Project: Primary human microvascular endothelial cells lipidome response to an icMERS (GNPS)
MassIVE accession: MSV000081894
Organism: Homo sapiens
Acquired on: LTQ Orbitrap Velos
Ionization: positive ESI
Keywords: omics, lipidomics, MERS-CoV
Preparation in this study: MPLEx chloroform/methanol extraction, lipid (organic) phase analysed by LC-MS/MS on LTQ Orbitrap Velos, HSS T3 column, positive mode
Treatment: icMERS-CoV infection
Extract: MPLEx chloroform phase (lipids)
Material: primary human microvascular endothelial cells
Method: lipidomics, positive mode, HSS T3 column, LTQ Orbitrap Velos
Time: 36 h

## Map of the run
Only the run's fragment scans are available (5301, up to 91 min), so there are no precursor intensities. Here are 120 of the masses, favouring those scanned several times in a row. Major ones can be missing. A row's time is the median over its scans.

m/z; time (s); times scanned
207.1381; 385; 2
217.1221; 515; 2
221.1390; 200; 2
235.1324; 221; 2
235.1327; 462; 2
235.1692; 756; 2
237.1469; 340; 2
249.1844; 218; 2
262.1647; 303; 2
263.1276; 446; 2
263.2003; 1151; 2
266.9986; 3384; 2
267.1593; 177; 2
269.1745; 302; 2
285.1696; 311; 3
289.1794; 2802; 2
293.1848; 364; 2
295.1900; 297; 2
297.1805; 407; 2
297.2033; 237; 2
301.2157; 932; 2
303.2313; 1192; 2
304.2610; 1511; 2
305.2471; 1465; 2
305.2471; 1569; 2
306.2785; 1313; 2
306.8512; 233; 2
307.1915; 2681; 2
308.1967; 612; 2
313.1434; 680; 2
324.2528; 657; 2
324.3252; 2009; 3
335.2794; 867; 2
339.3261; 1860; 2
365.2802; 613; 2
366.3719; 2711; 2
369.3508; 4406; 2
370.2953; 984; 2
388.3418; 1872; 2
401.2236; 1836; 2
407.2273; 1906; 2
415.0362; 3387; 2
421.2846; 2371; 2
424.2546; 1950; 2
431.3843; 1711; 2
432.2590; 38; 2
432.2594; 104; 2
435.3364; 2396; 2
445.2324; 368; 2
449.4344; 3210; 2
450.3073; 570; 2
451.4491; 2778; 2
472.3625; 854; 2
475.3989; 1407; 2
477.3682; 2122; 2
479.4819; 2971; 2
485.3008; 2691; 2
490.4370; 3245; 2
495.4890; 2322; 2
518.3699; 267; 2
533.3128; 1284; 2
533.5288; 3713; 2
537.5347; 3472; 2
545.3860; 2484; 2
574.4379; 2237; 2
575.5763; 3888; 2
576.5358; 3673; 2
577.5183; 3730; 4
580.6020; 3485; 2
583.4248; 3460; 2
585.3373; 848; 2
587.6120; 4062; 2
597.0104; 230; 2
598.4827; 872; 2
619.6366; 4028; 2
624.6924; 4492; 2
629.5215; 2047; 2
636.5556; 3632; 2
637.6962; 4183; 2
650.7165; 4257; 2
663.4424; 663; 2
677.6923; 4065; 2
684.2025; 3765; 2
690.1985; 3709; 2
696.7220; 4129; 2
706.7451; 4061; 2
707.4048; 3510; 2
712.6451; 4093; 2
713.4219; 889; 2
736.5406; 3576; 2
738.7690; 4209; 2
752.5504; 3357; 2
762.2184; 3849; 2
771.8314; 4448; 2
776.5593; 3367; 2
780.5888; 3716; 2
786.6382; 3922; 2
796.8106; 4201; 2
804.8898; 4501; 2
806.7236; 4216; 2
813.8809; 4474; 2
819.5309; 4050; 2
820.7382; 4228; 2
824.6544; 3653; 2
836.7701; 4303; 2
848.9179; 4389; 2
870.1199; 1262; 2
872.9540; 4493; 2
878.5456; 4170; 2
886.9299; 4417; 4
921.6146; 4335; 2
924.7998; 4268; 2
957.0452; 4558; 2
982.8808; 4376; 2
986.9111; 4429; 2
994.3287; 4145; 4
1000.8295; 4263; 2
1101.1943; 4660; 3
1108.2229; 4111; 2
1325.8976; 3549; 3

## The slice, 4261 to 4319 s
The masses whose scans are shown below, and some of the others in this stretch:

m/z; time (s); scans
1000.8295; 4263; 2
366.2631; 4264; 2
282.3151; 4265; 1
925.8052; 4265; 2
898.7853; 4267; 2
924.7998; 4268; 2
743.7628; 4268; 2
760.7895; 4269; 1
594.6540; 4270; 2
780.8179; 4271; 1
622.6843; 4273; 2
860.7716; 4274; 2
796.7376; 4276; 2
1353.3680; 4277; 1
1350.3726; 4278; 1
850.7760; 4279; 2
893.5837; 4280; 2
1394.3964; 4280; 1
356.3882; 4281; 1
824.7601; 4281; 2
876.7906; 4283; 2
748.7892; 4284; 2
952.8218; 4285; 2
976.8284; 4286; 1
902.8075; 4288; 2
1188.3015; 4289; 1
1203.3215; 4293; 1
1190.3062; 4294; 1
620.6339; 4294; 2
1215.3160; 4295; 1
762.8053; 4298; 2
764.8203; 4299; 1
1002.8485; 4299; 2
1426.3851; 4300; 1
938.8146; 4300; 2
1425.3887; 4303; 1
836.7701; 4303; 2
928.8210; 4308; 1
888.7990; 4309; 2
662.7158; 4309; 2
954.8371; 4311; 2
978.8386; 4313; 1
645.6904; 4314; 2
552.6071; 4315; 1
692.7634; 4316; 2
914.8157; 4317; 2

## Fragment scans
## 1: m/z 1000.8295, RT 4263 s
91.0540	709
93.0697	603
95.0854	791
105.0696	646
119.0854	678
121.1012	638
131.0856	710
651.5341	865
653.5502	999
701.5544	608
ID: Level 3: TG 62:10 | C65H106O6 | [M+NH4]+.
Assigned peaks:
  91.0540 = C7H7+
  93.0697 = C7H9+
  95.0854 = C7H11+
  105.0696 = C8H9+
  119.0854 = C9H11+
  121.1012 = C9H13+
  131.0856 = C10H11+
  651.5341 = C43H71O4+
  653.5502 = C43H73O4+

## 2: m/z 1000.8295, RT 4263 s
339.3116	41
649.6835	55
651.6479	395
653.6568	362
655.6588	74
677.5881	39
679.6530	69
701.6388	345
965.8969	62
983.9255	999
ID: Best ion formula, uncertain: C65H110NO6+.

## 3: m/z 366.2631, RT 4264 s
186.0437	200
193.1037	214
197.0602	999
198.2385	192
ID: Best ion formula, uncertain: C21H36NO4+.

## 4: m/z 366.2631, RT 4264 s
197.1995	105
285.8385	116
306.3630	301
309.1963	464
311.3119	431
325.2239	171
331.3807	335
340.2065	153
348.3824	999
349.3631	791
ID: Best ion formula, uncertain: C21H36NO4+. Much of the strong signal is not assigned to this ion.

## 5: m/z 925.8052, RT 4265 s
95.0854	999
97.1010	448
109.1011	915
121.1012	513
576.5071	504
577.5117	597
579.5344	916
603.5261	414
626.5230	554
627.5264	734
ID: Best ion formula, uncertain: C59H106NO6+.

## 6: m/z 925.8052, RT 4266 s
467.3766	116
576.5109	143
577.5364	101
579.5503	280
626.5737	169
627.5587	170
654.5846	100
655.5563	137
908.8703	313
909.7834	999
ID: The ion is C59H106NO6+. What was isolated is the M+1 isotope of that ion.

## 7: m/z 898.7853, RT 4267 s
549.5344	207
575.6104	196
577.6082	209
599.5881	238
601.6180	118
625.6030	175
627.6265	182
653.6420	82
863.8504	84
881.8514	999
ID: Best ion formula, uncertain: C57H104NO6+.

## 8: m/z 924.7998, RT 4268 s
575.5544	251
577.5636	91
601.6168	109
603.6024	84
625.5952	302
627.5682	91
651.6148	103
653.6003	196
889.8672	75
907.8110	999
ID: Best ion formula, uncertain: C59H106NO6+. Much of the strong signal is not assigned to this ion.

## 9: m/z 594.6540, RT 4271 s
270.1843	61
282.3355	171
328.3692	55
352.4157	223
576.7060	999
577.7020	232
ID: Best ion formula, uncertain: C40H84NO+.

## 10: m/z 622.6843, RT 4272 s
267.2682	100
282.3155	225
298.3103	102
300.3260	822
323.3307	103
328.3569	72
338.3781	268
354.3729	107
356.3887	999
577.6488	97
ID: Ranked ion formulas (unconfirmed): C42H88NO+ 0.78. Under C42H88NO+: fragments: 356.3887 C23H50NO+, 354.3729 C23H48NO+, 338.3781 C23H48N+, 328.3569 C21H46NO+, 323.3307 C22H43O+, 300.3260 C19H42NO+, 298.3103 C19H40NO+, 282.3155 C19H40N+, 267.2682 C18H35O+. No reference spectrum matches.

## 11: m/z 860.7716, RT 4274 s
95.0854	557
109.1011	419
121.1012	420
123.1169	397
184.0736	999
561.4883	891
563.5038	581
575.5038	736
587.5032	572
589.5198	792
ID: [M+NH4]+ of TG 51:3, C54H98O6 (rule-based lipid annotation).
Assigned peaks:
  95.0854 = C7H11+
  109.1011 = C8H13+
  121.1012 = C9H13+
  123.1169 = C9H15+
  561.4883 = C36H65O4+
  563.5038 = C36H67O4+
  575.5038 = C37H67O4+
  587.5032 = C38H67O4+
  589.5198 = C38H69O4+

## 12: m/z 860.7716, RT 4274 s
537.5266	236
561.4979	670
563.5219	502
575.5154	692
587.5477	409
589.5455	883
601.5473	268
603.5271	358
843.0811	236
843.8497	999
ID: Best ion formula, uncertain: C54H102NO6+.

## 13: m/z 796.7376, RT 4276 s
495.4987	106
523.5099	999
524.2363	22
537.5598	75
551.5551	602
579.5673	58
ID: Best ion formula, uncertain: C49H98NO6+.
Assigned peaks:
  523.5099 = C34H67O3+
  537.5598 = C36H73O2+

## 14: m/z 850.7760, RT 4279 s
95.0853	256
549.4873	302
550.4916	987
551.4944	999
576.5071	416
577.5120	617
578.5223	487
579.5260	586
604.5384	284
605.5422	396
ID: Best ion formula, uncertain: C53H102NO6+. What was isolated is the M+2 isotope of that ion.

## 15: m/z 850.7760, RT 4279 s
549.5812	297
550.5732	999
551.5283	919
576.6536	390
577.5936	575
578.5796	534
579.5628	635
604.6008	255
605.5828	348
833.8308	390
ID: Best ion formula, uncertain: C53H102NO6+. What was isolated is the M+2 isotope of that ion.

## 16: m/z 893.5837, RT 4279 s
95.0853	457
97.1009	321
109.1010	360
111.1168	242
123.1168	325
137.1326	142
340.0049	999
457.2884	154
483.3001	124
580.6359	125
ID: By mass alone: 137.1326 C10H17+, 123.1168 C9H15+, 111.1168 C8H15+, 109.1010 C8H13+, 97.1009 C7H13+, 95.0853 C7H11+. No confident formula. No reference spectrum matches.

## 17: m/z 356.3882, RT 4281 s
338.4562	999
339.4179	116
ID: The ion is C23H50NO+. This scan alone may not settle the call. Much of the strong signal is not assigned to this ion.

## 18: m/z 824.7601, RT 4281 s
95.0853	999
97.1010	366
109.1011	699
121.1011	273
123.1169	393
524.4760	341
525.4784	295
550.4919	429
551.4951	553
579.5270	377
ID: Best ion formula, uncertain: C51H100NO6+.

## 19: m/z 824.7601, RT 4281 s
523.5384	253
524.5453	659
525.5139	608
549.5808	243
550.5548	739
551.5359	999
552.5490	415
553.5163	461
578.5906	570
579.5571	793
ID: Best ion formula, uncertain: C51H100NO6+. What was isolated is the M+2 isotope of that ion.

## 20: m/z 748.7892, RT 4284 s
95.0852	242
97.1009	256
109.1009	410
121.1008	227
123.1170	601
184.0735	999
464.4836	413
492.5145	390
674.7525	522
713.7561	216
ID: By mass alone: 123.1170 C9H15+, 121.1008 C9H13+, 109.1009 C8H13+, 97.1009 C7H13+, 95.0852 C7H11+. No confident formula. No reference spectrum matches.

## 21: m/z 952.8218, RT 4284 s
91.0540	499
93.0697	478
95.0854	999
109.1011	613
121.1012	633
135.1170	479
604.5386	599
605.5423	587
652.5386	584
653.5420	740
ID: Best ion formula, uncertain: C61H108NO6+.

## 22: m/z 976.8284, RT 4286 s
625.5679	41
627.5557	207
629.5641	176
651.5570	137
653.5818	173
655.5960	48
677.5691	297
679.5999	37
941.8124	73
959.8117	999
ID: Best ion formula, uncertain: C63H110NO6+.

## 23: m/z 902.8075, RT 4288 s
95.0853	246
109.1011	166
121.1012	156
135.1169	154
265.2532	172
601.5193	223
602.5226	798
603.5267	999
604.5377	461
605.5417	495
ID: By mass alone: 135.1169 C10H15+, 121.1012 C9H13+, 109.1011 C8H13+, 95.0853 C7H11+. No confident formula. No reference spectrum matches.

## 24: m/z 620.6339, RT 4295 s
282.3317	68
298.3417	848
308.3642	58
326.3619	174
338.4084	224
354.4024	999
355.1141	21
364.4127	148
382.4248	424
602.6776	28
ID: The ion is C41H82NO2+. This scan alone may not settle the call. Much of the strong signal is not assigned to this ion.

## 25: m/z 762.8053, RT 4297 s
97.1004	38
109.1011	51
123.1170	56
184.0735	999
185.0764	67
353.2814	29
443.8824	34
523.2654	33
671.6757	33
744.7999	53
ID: By mass alone: 123.1170 C9H15+, 109.1011 C8H13+. No confident formula. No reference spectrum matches.

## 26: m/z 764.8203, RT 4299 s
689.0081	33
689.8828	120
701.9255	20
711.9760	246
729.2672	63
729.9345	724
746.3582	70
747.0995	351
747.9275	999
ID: Best ion formula, uncertain: C51H106NO2+. This scan alone may not settle the call. Much of the strong signal is not assigned to this ion.

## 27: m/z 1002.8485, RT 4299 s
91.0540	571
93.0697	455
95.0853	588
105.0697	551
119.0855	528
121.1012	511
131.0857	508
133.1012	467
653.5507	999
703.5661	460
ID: Lipid: TG 62:9 (C65H108O6, [M+NH4]+).
Assigned peaks:
  91.0540 = C7H7+
  93.0697 = C7H9+
  95.0853 = C7H11+
  105.0697 = C8H9+
  119.0855 = C9H11+
  121.1012 = C9H13+
  131.0857 = C10H11+
  133.1012 = C10H13+
  653.5507 = C43H73O4+
  703.5661 = C47H75O4+

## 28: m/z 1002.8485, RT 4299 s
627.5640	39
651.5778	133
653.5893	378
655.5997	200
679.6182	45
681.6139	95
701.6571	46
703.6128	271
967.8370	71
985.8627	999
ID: Best ion formula, uncertain: C65H112NO6+. Much of the strong signal is not assigned to this ion.

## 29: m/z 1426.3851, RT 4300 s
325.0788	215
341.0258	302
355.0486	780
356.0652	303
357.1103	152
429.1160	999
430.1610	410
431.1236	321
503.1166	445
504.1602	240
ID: Likely siloxane background ion. This scan alone may not settle the call.

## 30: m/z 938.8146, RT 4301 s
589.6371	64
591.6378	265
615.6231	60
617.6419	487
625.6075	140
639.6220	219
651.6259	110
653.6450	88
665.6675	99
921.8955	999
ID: Best ion formula, uncertain: C60H108NO6+. This scan alone may not settle the call.

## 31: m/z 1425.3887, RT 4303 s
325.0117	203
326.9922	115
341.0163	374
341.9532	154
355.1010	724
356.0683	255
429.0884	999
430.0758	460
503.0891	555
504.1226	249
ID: Likely siloxane background ion. This scan alone may not settle the call.

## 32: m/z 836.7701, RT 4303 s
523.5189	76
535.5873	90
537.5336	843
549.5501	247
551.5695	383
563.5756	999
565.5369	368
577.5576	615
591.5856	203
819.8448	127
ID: The ion is C52H102NO6+. This scan alone may not settle the call.

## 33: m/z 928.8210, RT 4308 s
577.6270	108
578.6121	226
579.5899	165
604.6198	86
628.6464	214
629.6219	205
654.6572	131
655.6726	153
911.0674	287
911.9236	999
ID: Best ion formula, uncertain: C59H108NO6+. What was isolated is the M+2 isotope of that ion.

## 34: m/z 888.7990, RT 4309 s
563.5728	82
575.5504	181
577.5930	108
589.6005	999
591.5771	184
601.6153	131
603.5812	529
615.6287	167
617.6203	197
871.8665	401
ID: The ion is C56H106NO6+. This scan alone may not settle the call.

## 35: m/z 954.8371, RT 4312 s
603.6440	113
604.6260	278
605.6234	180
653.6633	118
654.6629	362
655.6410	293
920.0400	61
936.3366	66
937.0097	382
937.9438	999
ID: Best ion formula, uncertain: C61H110NO6+. What was isolated is the M+2 isotope of that ion.

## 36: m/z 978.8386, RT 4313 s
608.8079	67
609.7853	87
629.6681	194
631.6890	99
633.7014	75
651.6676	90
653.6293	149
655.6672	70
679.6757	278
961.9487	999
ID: The ion is C63H110NO6+. What was isolated is the M+2 isotope of that ion.

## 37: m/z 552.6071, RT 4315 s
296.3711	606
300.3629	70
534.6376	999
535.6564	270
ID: Best ion formula, uncertain: C37H78NO+.

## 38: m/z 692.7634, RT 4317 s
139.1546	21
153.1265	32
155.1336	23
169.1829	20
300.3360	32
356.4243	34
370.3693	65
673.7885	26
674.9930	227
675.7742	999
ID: Likely inorganic or metal-containing ion. This scan alone may not settle the call.

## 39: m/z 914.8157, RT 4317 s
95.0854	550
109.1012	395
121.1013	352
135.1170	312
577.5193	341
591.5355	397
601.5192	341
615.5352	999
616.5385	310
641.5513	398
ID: Lipid: TG 55:4 (C58H104O6, [M+NH4]+). Sum composition; the individual chains are not resolved.
Assigned peaks:
  95.0854 = C7H11+
  109.1012 = C8H13+
  121.1013 = C9H13+
  135.1170 = C10H15+
  577.5193 = C37H69O4+
  591.5355 = C38H71O4+
  601.5192 = C39H69O4+
  615.5352 = C40H71O4+
  641.5513 = C42H73O4+

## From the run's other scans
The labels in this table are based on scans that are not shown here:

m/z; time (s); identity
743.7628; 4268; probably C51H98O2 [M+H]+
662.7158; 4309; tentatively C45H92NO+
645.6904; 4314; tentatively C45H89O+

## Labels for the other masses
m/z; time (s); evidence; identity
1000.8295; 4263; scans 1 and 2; TG 62:10, C65H106O6 [M+NH4]+
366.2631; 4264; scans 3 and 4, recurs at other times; tentatively C21H36NO4+ (perhaps background, or a peak's tail)
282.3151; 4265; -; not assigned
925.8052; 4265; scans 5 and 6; perhaps an isotope peak of C59H106NO6+
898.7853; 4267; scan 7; tentatively C57H104NO6+
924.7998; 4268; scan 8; tentatively C59H106NO6+ (the spectrum may be mixed)
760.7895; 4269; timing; probably [M+NH4]+ of the molecule that gives 743.7628 (C51H98O2)
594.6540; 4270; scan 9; tentatively C40H84NO+
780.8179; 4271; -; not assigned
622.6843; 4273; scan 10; not assigned
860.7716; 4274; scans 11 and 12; TG 51:3, C54H98O6 [M+NH4]+
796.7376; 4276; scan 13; tentatively C49H98NO6+
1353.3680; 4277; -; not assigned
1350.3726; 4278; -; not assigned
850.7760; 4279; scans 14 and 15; perhaps an isotope peak of C53H102NO6+
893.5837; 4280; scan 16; not assigned
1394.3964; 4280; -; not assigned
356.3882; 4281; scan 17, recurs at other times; probably C23H50NO+ (the spectrum may be mixed) (perhaps background, or a peak's tail)
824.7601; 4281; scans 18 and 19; perhaps an isotope peak of C51H100NO6+
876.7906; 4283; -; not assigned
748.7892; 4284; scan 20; not assigned
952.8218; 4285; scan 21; perhaps an isotope peak of C61H108NO6+
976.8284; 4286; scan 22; tentatively C63H110NO6+
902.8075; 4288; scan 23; not assigned
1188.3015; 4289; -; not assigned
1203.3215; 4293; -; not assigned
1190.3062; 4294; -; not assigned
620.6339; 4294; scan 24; probably C41H82NO2+ (the spectrum may be mixed)
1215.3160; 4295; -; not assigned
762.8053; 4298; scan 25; not assigned
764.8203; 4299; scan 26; tentatively C51H106NO2+ (the spectrum may be mixed)
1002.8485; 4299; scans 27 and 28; TG 62:9, C65H108O6 [M+NH4]+
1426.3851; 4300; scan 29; probably a siloxane background ion
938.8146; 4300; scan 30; tentatively C60H108NO6+
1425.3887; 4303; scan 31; probably a siloxane background ion
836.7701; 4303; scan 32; probably C52H102NO6+
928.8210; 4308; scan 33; perhaps an isotope peak of C59H108NO6+
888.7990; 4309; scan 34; probably C56H106NO6+
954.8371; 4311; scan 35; perhaps an isotope peak of C61H110NO6+
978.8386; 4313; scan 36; perhaps an isotope peak of C63H110NO6+
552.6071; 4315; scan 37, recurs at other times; tentatively C37H78NO+ (perhaps background, or a peak's tail)
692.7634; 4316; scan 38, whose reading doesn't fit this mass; not assigned
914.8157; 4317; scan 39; TG 55:4, C58H104O6 [M+NH4]+

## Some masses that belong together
- At 4268 s, 2 masses probably come from one molecule, C51H98O2: 743.7628 [M+H]+ and 760.7895 [M+NH4]+.